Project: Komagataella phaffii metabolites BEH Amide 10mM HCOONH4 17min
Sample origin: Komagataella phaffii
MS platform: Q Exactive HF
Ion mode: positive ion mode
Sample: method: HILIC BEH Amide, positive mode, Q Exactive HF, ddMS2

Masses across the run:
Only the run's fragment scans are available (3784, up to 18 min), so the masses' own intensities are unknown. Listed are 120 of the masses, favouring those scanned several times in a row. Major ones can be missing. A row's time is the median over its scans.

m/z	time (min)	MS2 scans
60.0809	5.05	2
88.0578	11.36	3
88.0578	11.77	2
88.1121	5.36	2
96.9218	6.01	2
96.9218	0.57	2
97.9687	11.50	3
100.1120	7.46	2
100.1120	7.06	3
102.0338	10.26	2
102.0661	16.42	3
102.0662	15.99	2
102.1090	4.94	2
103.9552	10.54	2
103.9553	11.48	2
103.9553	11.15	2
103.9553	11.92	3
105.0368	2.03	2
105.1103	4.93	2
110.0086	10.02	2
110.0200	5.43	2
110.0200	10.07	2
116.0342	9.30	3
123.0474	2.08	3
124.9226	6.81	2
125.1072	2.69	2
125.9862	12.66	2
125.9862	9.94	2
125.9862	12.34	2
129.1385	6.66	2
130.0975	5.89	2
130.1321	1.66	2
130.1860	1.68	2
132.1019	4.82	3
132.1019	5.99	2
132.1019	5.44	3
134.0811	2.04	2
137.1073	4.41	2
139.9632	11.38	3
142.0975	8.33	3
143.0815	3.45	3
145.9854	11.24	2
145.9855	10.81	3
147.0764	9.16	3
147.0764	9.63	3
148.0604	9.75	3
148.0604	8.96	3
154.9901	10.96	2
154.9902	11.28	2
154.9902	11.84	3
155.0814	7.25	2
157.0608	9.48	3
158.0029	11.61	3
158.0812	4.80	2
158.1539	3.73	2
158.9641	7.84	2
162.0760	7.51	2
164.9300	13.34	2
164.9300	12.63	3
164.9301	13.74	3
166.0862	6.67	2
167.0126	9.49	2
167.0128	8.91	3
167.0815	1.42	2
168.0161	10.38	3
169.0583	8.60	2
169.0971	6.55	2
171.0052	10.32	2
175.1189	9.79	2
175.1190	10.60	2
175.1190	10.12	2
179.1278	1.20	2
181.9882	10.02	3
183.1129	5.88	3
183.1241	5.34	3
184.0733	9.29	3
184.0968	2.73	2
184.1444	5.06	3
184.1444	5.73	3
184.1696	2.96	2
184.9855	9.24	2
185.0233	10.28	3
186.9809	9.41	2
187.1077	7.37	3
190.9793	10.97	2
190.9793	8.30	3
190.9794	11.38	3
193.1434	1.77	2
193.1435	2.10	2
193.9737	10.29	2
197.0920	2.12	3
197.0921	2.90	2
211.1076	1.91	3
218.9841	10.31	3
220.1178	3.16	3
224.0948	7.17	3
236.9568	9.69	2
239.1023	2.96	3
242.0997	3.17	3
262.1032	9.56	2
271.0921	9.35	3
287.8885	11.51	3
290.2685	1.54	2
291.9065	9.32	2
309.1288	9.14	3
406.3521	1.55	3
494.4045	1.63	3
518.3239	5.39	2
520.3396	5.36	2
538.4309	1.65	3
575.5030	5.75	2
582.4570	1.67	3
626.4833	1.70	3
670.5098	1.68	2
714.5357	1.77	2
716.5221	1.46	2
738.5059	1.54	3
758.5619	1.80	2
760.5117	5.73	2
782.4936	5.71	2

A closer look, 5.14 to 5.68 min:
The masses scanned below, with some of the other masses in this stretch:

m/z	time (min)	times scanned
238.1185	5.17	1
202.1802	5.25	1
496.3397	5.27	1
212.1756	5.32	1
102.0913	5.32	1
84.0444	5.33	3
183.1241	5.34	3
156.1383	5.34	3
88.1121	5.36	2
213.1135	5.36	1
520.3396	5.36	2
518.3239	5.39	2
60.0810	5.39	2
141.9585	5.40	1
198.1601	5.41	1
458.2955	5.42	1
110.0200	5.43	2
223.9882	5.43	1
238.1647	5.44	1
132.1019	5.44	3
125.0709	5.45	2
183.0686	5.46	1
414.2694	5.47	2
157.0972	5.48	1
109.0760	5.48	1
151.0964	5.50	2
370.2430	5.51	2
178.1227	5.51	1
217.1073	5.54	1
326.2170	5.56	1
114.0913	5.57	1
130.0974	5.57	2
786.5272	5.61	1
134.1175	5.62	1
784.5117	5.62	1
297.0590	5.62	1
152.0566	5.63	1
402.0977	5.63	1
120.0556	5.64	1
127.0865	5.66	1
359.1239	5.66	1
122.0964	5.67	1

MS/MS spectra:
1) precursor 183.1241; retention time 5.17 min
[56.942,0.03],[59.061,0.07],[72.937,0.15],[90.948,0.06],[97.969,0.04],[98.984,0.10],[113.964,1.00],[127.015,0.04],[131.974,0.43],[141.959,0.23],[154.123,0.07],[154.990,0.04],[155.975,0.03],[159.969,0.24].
Ion formula C8H15N4O+; adduct and structure open. Another ion of the same compound would help confirm this. Some main peaks are unassigned, so the spectrum may be mixed.

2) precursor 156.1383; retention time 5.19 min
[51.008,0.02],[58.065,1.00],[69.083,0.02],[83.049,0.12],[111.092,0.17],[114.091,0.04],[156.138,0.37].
Likely Triacetonamine, CC1(C)CC(=O)CC(C)(C)N1 (C9H17NO, [M+H]+).
Fragment ions: 156.138: C9H18NO+ (precursor) | 114.091: C6H12NO+ (loss of C3H6) | 83.049: C5H7O+ (loss of C4H11N) | 58.065: C3H8N+ (loss of C6H10O)
Candidates for C9H17NO [M+H]+, with the chance of each: Triacetonamine, CC1(C)CC(=O)CC(C)(C)N1 0.72 | none of these 0.28

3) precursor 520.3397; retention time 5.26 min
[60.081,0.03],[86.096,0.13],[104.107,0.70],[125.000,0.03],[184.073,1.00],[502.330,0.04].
Fragments are those of a lysophosphatidylcholine. Mass fits LPC 18:2, C26H50NO7P, as [M+H]+.
Fragment ions: 184.073: C5H15NO4P+ | 104.107: C5H14NO+ | 86.096: C5H12N+

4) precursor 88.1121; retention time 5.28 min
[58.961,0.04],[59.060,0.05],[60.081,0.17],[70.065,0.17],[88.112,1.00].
Ion C5H14N+, likely [M+H]+ of C5H13N; structure open.

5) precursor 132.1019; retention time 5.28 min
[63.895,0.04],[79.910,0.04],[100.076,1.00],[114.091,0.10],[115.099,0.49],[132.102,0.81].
Ion C6H14NO2+, likely [M+H]+ of C6H13NO2; structure open.
Fragment ions: 132.102: C6H14NO2+ (precursor) | 114.091: C6H12NO+ (loss of H2O) | 100.076: C5H10NO+ (loss of CH4O)
Candidates for C6H13NO2 [M+H]+, with the chance of each: 4-ethyl-4-oxidomorpholin-4-ium, CC[N+]1([O-])CCOCC1 0.19 | 1-nitrohexane, CCCCCC[N+](=O)[O-] 0.04 | none of these 0.77

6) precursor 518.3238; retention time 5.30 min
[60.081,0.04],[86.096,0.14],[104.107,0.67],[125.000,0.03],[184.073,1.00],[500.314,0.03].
Ion formula C24H50NNaO7P+; adduct and structure open. Likely class: Glycerophospholipids. Another ion of the same compound would help confirm this.
Fragment ions: 104.107: C5H14NO+ | 86.096: C5H12N+ | 60.081: C3H10N+

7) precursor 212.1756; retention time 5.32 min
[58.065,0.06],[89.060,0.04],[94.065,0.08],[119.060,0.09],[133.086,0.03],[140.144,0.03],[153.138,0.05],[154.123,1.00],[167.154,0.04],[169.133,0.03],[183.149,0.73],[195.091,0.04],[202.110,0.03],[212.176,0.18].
Tentative composition C11H22N3O+.
Fragment ions: 212.176: C11H22N3O+ (precursor) | 183.149: C10H19N2O+ (loss of CH3N) | 154.123: C9H16NO+ (loss of C2H6N2) | 153.138: C9H17N2+ (loss of C2H5NO) | 94.065: C6H8N+ | 58.065: C3H8N+

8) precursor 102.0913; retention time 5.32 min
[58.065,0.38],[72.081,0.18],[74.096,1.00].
Ion formula C5H12NO+; adduct and structure open.
Fragment ions: 74.096: C4H12N+ (loss of CO) | 72.081: C4H10N+ (loss of CH2O) | 58.065: C3H8N+ (loss of C2H4O)

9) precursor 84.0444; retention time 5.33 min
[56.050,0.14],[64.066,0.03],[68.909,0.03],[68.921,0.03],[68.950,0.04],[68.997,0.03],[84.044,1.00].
Ion C4H6NO+, likely [M+H]+ of C4H5NO; structure open.

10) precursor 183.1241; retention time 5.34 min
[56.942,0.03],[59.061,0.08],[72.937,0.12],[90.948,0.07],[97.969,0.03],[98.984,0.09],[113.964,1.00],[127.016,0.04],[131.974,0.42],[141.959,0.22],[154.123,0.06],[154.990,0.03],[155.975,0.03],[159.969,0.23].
Ion formula C8H15N4O+; adduct and structure open. Another ion of the same compound would help confirm this. Some main peaks are unassigned, so the spectrum may be mixed.

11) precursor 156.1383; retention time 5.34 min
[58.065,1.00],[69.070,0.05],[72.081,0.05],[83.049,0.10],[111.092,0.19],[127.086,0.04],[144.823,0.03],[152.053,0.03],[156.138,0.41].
Tentatively Triacetonamine, CC1(C)CC(=O)CC(C)(C)N1 or a related isomer (C9H17NO, [M+H]+). Likely class: Piperidines.
Fragment ions: 156.138: C9H18NO+ (precursor) | 83.049: C5H7O+ (loss of C4H11N) | 72.081: C4H10N+ (loss of C5H8O) | 69.070: C5H9+ (loss of C4H9NO) | 58.065: C3H8N+ (loss of C6H10O)
Candidates for C9H17NO [M+H]+, with the chance of each: Triacetonamine, CC1(C)CC(=O)CC(C)(C)N1 0.42 | none of these 0.58

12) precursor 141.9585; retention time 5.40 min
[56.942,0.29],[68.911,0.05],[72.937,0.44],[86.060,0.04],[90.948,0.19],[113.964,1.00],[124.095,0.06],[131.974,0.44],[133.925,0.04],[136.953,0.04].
Reads as inorganic or metal-containing ion.

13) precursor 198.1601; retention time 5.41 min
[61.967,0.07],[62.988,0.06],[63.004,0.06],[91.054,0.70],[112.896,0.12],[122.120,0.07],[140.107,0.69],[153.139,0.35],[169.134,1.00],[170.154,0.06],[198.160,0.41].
Formula candidates: C10H20N3O+, score 0.80. If C10H20N3O+: peaks explained: 169.134 C9H17N2O+, 153.139 C9H17N2+, 140.107 C8H14NO+, 91.054 C7H7+. Losses from the precursor: CH3NO to 153.139.

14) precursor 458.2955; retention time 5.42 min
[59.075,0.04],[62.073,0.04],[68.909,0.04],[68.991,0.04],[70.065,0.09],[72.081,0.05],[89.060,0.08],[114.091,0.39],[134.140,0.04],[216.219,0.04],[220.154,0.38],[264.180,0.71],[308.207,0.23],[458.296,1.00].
Ion C20H44NO10+, likely [M+H]+ of C20H43NO10; structure open.
Fragment ions: 458.296: C20H44NO10+ (precursor) | 308.207: C14H30NO6+ | 264.180: C12H26NO5+ | 220.154: C10H22NO4+ | 114.091: C6H12NO+ | 89.060: C4H9O2+ | 72.081: C4H10N+ | 70.065: C4H8N+
Candidates for C20H43NO10 [M+H]+, with the chance of each: OCCOCCOCCOCCNCCOCCOCCOCCOCCOCCO 0.26 | OCCOCCOCCOCCN(CCOCCOCCO)CCOCCOCCO (in silico) 0.03 | OCCOCCOCCOCCN(CCOCCO)CCOCCOCCOCCO (in silico) 0.03 | none of these 0.68

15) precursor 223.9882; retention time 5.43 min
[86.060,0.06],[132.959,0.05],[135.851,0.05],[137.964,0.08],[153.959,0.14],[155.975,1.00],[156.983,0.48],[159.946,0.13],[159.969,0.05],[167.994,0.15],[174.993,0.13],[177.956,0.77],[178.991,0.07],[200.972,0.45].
Reads as inorganic or metal-containing ion.

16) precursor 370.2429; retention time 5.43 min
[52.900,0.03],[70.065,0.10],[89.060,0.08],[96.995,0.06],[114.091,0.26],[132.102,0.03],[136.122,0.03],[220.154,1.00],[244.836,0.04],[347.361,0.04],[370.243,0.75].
Ion C16H36NO8+, likely [M+H]+ of C16H35NO8; structure open.
Fragment ions: 370.243: C16H36NO8+ (precursor) | 220.154: C10H22NO4+ | 114.091: C6H12NO+ | 89.060: C4H9O2+ | 70.065: C4H8N+
Candidates for C16H35NO8 [M+H]+, with the chance of each: OCCOCCNCCOCCOCCOCCOCCOCCO 0.19 | OCCOCCOCCOCCNCCOCCOCCOCCO 0.14 | OCCOCCOCCN(CCOCCO)CCOCCOCCO 0.12 | OCCOCCOCCOCCN(CCOCCO)CCOCCO (in silico) 0.03 | none of these 0.52

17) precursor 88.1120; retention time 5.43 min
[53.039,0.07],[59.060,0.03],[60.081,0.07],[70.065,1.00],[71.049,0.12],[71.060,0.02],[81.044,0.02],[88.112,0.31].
Ion formula C5H14N+; adduct and structure open. Some main peaks are unassigned, so the spectrum may be mixed.

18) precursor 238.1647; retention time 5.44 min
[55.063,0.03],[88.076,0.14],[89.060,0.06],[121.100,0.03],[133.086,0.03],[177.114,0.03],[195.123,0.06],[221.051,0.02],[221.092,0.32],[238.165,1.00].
Tentative composition C10H24NO5+. This spectrum alone may not be enough to confirm it.

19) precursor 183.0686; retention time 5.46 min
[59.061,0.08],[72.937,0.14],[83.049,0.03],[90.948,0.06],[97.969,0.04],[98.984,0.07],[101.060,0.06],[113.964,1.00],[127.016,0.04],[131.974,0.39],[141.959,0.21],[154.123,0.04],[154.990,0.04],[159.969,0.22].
Tentative composition C6H15O4S+. This spectrum alone may not be enough to confirm it. Some main peaks are unassigned, so the spectrum may be mixed.

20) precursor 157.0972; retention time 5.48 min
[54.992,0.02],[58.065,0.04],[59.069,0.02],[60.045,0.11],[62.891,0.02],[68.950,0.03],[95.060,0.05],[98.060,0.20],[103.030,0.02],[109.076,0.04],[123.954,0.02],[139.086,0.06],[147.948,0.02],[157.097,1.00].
Ion C7H13N2O2+, likely [M+H]+ of C7H12N2O2; structure open.
Fragment ions: 157.097: C7H13N2O2+ (precursor) | 139.086: C7H11N2O+ (loss of H2O) | 109.076: C6H9N2+ (loss of CH4O2) | 98.060: C5H8NO+ (loss of C2H5NO) | 95.060: C5H7N2+ (loss of C2H6O2) | 60.045: C2H6NO+ (loss of C5H7NO) | 58.065: C3H8N+ (loss of C4H5NO2)

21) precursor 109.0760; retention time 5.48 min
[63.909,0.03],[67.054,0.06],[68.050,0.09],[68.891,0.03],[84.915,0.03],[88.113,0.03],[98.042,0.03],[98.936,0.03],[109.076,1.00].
Ion formula C6H9N2+; adduct and structure open.

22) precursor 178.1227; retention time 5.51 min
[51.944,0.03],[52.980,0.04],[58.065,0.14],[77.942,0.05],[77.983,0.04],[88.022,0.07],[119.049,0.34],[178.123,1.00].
Ion formula C11H16NO+; adduct and structure open.
Fragment ions: 178.123: C11H16NO+ (precursor) | 119.049: C8H7O+ (loss of C3H9N) | 58.065: C3H8N+
Candidates for C11H16NO [M]+, with the chance of each: trimethyl(phenacyl)azanium, C[N+](C)(C)CC(=O)c1ccccc1 0.25 | (2-formylphenyl)methyl-trimethylazanium, C[N+](C)(C)Cc1ccccc1C=O 0.11 | trimethyl-(4-methylbenzoyl)azanium, Cc1ccc(C(=O)[N+](C)(C)C)cc1 0.05 | none of these 0.59

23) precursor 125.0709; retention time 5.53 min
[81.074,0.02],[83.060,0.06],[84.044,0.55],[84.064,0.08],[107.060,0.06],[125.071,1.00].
Ion formula C6H9N2O+; adduct and structure open.
Fragment ions: 125.071: C6H9N2O+ (precursor) | 107.060: C6H7N2+ (loss of H2O) | 84.044: C4H6NO+ (loss of C2H3N) | 83.060: C4H7N2+ (loss of C2H2O)

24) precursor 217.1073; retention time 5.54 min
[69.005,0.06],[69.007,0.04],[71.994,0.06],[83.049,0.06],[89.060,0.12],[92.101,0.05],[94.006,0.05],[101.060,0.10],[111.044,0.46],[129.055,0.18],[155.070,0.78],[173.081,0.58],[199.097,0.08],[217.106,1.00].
Formula candidates: C10H17O5+, score 0.90. If right, neutral C10H16O5, [M+H]+. If C10H17O5+: fragments: 199.097 C10H15O4+, 173.081 C8H13O4+, 155.070 C8H11O3+, 129.055 C6H9O3+, 111.044 C6H7O2+, 101.060 C5H9O2+, 89.060 C4H9O2+, 83.049 C5H7O+. Losses from the precursor: H2O to 199.097.

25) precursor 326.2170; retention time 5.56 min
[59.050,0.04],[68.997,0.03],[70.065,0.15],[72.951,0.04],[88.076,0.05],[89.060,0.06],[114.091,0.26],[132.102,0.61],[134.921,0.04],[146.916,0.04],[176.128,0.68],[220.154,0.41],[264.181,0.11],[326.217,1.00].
Ion C14H32NO7+, likely [M+H]+ of C14H31NO7; structure open.
Fragment ions: 326.217: C14H32NO7+ (precursor) | 264.181: C12H26NO5+ (loss of C2H6O2) | 220.154: C10H22NO4+ | 176.128: C8H18NO3+ | 132.102: C6H14NO2+ | 114.091: C6H12NO+ | 89.060: C4H9O2+ | 88.076: C4H10NO+ | 70.065: C4H8N+ | 68.997: C3HO2+ | 59.050: C3H7O+
Candidates for C14H31NO7 [M+H]+, with the chance of each: OCCOCCNCCOCCOCCOCCOCCO 0.21 | 2-[bis[2-[2-(2-hydroxyethoxy)ethoxy]ethyl]amino]ethanol, OCCOCCOCCN(CCO)CCOCCOCCO 0.13 | OCCOCCOCCN(CCOCCO)CCOCCO 0.10 | OCCOCCOCCNCCOCCOCCOCCO 0.09 | none of these 0.47

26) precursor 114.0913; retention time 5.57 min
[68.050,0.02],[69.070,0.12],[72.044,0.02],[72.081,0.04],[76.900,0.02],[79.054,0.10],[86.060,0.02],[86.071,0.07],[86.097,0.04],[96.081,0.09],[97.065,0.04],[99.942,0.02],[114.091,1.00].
Ion formula C6H12NO+; adduct and structure open.
Fragment ions: 114.091: C6H12NO+ (precursor) | 97.065: C6H9O+ (loss of NH3) | 96.081: C6H10N+ (loss of H2O) | 86.097: C5H12N+ (loss of CO) | 86.060: C4H8NO+ (loss of C2H4) | 79.054: C6H7+ (loss of H2O + NH3) | 72.081: C4H10N+ (loss of C2H2O) | 72.044: C3H6NO+ (loss of C3H6) | 69.070: C5H9+ (loss of CH3NO) | 68.050: C4H6N+ (loss of C2H6O)

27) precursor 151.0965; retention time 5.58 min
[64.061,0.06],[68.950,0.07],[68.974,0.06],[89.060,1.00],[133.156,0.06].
Ion C6H15O4+, likely [M+H]+ of C6H14O4; structure open.
Fragment ions: 89.060: C4H9O2+ (loss of C2H6O2)
Candidates for C6H14O4 [M+H]+, with the chance of each: Triethylene glycol, OCCOCCOCCO 0.41 | none of these 0.59

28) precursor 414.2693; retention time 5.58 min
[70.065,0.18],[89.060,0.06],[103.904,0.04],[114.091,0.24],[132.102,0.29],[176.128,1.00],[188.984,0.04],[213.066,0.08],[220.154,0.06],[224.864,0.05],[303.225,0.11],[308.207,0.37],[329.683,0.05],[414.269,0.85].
Ion C18H40NO9+, likely [M+H]+ of C18H39NO9; structure open.
Fragment ions: 414.269: C18H40NO9+ (precursor) | 308.207: C14H30NO6+ | 220.154: C10H22NO4+ | 176.128: C8H18NO3+ | 132.102: C6H14NO2+ | 114.091: C6H12NO+ | 89.060: C4H9O2+ | 70.065: C4H8N+
Candidates for C18H39NO9 [M+H]+, with the chance of each: OCCOCCOCCNCCOCCOCCOCCOCCOCCO 0.34 | OCCOCCOCCOCCNCCOCCOCCOCCOCCO 0.21 | OCCOCCNCCOCCOCCOCCOCCOCCOCCO 0.05 | none of these 0.40

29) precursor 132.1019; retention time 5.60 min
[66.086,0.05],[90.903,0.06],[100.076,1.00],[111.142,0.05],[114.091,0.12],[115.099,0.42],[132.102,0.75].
Ion formula C6H14NO2+; adduct and structure open.
Fragment ions: 132.102: C6H14NO2+ (precursor) | 114.091: C6H12NO+ (loss of H2O) | 100.076: C5H10NO+ (loss of CH4O)

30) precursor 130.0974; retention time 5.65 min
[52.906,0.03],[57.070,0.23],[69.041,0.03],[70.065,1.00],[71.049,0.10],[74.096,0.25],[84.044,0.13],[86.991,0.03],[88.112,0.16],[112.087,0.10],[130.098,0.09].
Ion C5H12N3O+, likely [M+H]+ of C5H11N3O; structure open.
Fragment ions: 130.098: C5H12N3O+ (precursor) | 112.087: C5H10N3+ (loss of H2O) | 84.044: C4H6NO+ (loss of CH6N2) | 74.096: C4H12N+ (loss of CN2O) | 71.049: C4H7O+ (loss of CH5N3) | 70.065: C4H8N+ (loss of CH4N2O) | 57.070: C4H9+ (loss of CH3N3O)
Candidates for C5H11N3O [M+H]+, with the chance of each: 4-guanidinobutanal, N=C(N)NCCCC=O 0.11 | 2-hydroxypyrrolidine-1-carboximidamide, N=C(N)N1CCCC1O 0.11 | none of these 0.78

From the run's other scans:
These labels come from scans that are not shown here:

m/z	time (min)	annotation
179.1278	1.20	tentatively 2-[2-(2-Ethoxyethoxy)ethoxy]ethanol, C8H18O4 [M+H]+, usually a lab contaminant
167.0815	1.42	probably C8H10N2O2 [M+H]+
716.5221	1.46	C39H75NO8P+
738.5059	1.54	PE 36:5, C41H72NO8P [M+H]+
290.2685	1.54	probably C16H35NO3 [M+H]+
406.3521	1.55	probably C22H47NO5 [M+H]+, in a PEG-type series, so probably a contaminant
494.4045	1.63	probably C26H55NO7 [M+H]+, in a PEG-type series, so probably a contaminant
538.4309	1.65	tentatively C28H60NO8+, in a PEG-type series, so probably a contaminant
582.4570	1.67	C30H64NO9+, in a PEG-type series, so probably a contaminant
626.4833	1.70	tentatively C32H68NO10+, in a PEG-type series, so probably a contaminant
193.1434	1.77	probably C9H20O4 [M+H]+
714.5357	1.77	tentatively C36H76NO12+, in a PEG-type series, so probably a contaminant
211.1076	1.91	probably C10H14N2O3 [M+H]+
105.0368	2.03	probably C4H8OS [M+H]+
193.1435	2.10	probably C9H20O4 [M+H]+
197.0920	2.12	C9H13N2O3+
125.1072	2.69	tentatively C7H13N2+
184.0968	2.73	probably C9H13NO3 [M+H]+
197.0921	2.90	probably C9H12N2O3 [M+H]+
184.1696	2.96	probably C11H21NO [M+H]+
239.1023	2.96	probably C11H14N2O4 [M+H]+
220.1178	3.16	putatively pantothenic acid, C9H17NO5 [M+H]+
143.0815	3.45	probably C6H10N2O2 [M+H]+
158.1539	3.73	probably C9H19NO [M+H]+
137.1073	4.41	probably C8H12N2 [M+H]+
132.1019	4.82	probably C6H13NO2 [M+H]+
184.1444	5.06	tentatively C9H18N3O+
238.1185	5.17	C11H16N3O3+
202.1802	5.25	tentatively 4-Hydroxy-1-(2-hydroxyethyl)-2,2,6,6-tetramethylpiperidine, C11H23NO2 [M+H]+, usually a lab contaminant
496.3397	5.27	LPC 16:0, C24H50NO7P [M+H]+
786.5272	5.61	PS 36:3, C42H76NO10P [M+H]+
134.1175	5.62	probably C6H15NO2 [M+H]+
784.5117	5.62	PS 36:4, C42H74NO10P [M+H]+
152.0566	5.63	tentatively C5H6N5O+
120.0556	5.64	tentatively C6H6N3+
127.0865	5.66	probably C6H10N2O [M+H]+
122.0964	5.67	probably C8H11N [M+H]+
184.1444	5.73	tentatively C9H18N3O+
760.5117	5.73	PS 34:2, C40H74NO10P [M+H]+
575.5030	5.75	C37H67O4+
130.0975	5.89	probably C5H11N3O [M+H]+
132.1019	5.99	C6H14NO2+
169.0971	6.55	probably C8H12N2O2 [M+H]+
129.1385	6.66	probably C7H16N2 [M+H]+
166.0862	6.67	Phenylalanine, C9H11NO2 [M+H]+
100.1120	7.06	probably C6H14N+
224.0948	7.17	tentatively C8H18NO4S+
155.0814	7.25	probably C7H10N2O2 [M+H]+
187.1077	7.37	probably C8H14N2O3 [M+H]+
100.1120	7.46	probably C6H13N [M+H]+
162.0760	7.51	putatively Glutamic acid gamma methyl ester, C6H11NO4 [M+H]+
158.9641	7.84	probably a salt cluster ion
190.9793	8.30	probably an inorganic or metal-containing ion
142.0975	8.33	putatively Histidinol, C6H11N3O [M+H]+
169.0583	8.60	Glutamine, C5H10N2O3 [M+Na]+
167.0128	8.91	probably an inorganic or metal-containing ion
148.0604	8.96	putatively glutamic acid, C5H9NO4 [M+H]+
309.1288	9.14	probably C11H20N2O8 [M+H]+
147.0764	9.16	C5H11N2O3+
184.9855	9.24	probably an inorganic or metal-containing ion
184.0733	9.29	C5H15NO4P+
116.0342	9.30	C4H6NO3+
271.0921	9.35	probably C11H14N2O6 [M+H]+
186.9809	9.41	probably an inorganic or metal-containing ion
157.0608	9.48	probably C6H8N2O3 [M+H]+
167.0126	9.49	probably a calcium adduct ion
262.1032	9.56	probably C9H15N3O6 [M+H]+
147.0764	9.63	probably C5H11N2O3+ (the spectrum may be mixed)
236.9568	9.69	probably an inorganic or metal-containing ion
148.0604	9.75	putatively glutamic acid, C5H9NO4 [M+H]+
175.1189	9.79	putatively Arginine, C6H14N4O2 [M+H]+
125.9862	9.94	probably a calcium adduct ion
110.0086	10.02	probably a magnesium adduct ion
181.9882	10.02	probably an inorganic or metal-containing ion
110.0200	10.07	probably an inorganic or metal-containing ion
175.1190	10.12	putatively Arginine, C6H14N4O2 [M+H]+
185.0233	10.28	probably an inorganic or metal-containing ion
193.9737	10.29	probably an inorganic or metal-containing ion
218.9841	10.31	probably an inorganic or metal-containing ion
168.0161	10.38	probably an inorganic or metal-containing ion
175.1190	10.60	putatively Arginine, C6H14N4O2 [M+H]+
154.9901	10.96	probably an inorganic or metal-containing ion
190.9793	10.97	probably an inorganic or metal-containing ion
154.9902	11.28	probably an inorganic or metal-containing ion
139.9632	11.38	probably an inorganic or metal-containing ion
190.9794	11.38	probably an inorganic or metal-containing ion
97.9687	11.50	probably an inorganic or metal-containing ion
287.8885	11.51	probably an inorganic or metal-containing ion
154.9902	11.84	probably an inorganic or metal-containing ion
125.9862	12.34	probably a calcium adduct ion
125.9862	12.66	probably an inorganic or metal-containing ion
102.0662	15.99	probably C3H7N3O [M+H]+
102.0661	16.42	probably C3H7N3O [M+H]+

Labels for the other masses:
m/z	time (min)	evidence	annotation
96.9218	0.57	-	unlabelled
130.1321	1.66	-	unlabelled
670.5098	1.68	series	likely an ethoxylated polymer, in a series 44.026 Da apart in neutral mass
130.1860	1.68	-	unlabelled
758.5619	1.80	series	likely an ethoxylated polymer, in a series 44.026 Da apart in neutral mass
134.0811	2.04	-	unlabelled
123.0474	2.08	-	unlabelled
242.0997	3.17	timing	probably [M+Na]+ of the molecule that gives 220.1178 (putatively pantothenic acid)
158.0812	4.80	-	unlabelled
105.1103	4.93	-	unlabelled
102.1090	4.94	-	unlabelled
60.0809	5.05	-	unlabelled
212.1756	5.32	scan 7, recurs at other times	tentatively C11H22N3O+ (perhaps background, or a peak's tail)
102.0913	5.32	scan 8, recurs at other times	C5H12NO+ (perhaps background, or a peak's tail)
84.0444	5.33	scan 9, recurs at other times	probably C4H5NO [M+H]+ (perhaps background, or a peak's tail)
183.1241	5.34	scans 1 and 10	probably C8H15N4O+ (the spectrum may be mixed)
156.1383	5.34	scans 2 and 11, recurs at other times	likely Triacetonamine, C9H17NO [M+H]+, usually a lab contaminant (perhaps background, or a peak's tail)
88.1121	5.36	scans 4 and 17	probably C5H13N [M+H]+
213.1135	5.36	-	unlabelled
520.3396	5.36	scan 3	LPC 18:2, C26H50NO7P [M+H]+
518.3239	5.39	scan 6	probably C24H50NNaO7P+
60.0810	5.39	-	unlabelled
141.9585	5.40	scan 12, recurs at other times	probably an inorganic or metal-containing ion (perhaps background, or a peak's tail)
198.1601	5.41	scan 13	unlabelled
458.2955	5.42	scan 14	probably C20H43NO10 [M+H]+, in a PEG-type series, so probably a contaminant
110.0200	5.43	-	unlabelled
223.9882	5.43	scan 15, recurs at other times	probably an inorganic or metal-containing ion (perhaps background, or a peak's tail)
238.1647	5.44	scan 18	tentatively C10H24NO5+, in a PEG-type series, so probably a contaminant
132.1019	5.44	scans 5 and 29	probably C6H13NO2 [M+H]+
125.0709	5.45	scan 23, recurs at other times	C6H9N2O+ (perhaps background, or a peak's tail)
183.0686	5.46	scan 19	tentatively C6H15O4S+ (the spectrum may be mixed)
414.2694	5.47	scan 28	probably C18H39NO9 [M+H]+, in a PEG-type series, so probably a contaminant
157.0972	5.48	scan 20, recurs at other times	probably C7H12N2O2 [M+H]+ (perhaps background, or a peak's tail)
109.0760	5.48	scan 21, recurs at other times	probably C6H9N2+ (perhaps background, or a peak's tail)
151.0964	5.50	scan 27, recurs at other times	probably C6H14O4 [M+H]+ (perhaps background, or a peak's tail)
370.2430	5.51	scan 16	probably C16H35NO8 [M+H]+, in a PEG-type series, so probably a contaminant
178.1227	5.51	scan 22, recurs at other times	C11H16NO+ (perhaps background, or a peak's tail)
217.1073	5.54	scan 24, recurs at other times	unlabelled (perhaps background, or a peak's tail)
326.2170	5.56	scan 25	probably C14H31NO7 [M+H]+, in a PEG-type series, so probably a contaminant
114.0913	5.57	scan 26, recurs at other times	C6H12NO+ (perhaps background, or a peak's tail)
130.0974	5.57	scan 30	probably C5H11N3O [M+H]+
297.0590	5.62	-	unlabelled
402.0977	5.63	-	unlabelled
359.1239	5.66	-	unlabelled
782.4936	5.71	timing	probably [M+Na]+ of the molecule that gives 760.5117 (PS 34:2)
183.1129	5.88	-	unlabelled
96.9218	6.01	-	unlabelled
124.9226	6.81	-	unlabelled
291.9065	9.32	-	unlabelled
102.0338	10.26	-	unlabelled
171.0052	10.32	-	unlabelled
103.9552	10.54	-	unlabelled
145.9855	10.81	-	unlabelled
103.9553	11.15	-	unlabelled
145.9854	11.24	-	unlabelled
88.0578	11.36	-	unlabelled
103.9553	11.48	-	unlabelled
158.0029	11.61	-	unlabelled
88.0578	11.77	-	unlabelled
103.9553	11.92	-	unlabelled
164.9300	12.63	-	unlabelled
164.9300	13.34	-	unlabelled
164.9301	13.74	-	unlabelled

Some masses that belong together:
- At 3.16 min, 2 masses probably come from one molecule, putatively pantothenic acid (C9H17NO5): 220.1178 [M+H]+ and 242.0997 [M+Na]+.
- At 5.73 min, 2 masses probably come from one molecule, PS 34:2 (C40H74NO10P): 760.5117 [M+H]+ and 782.4936 [M+Na]+.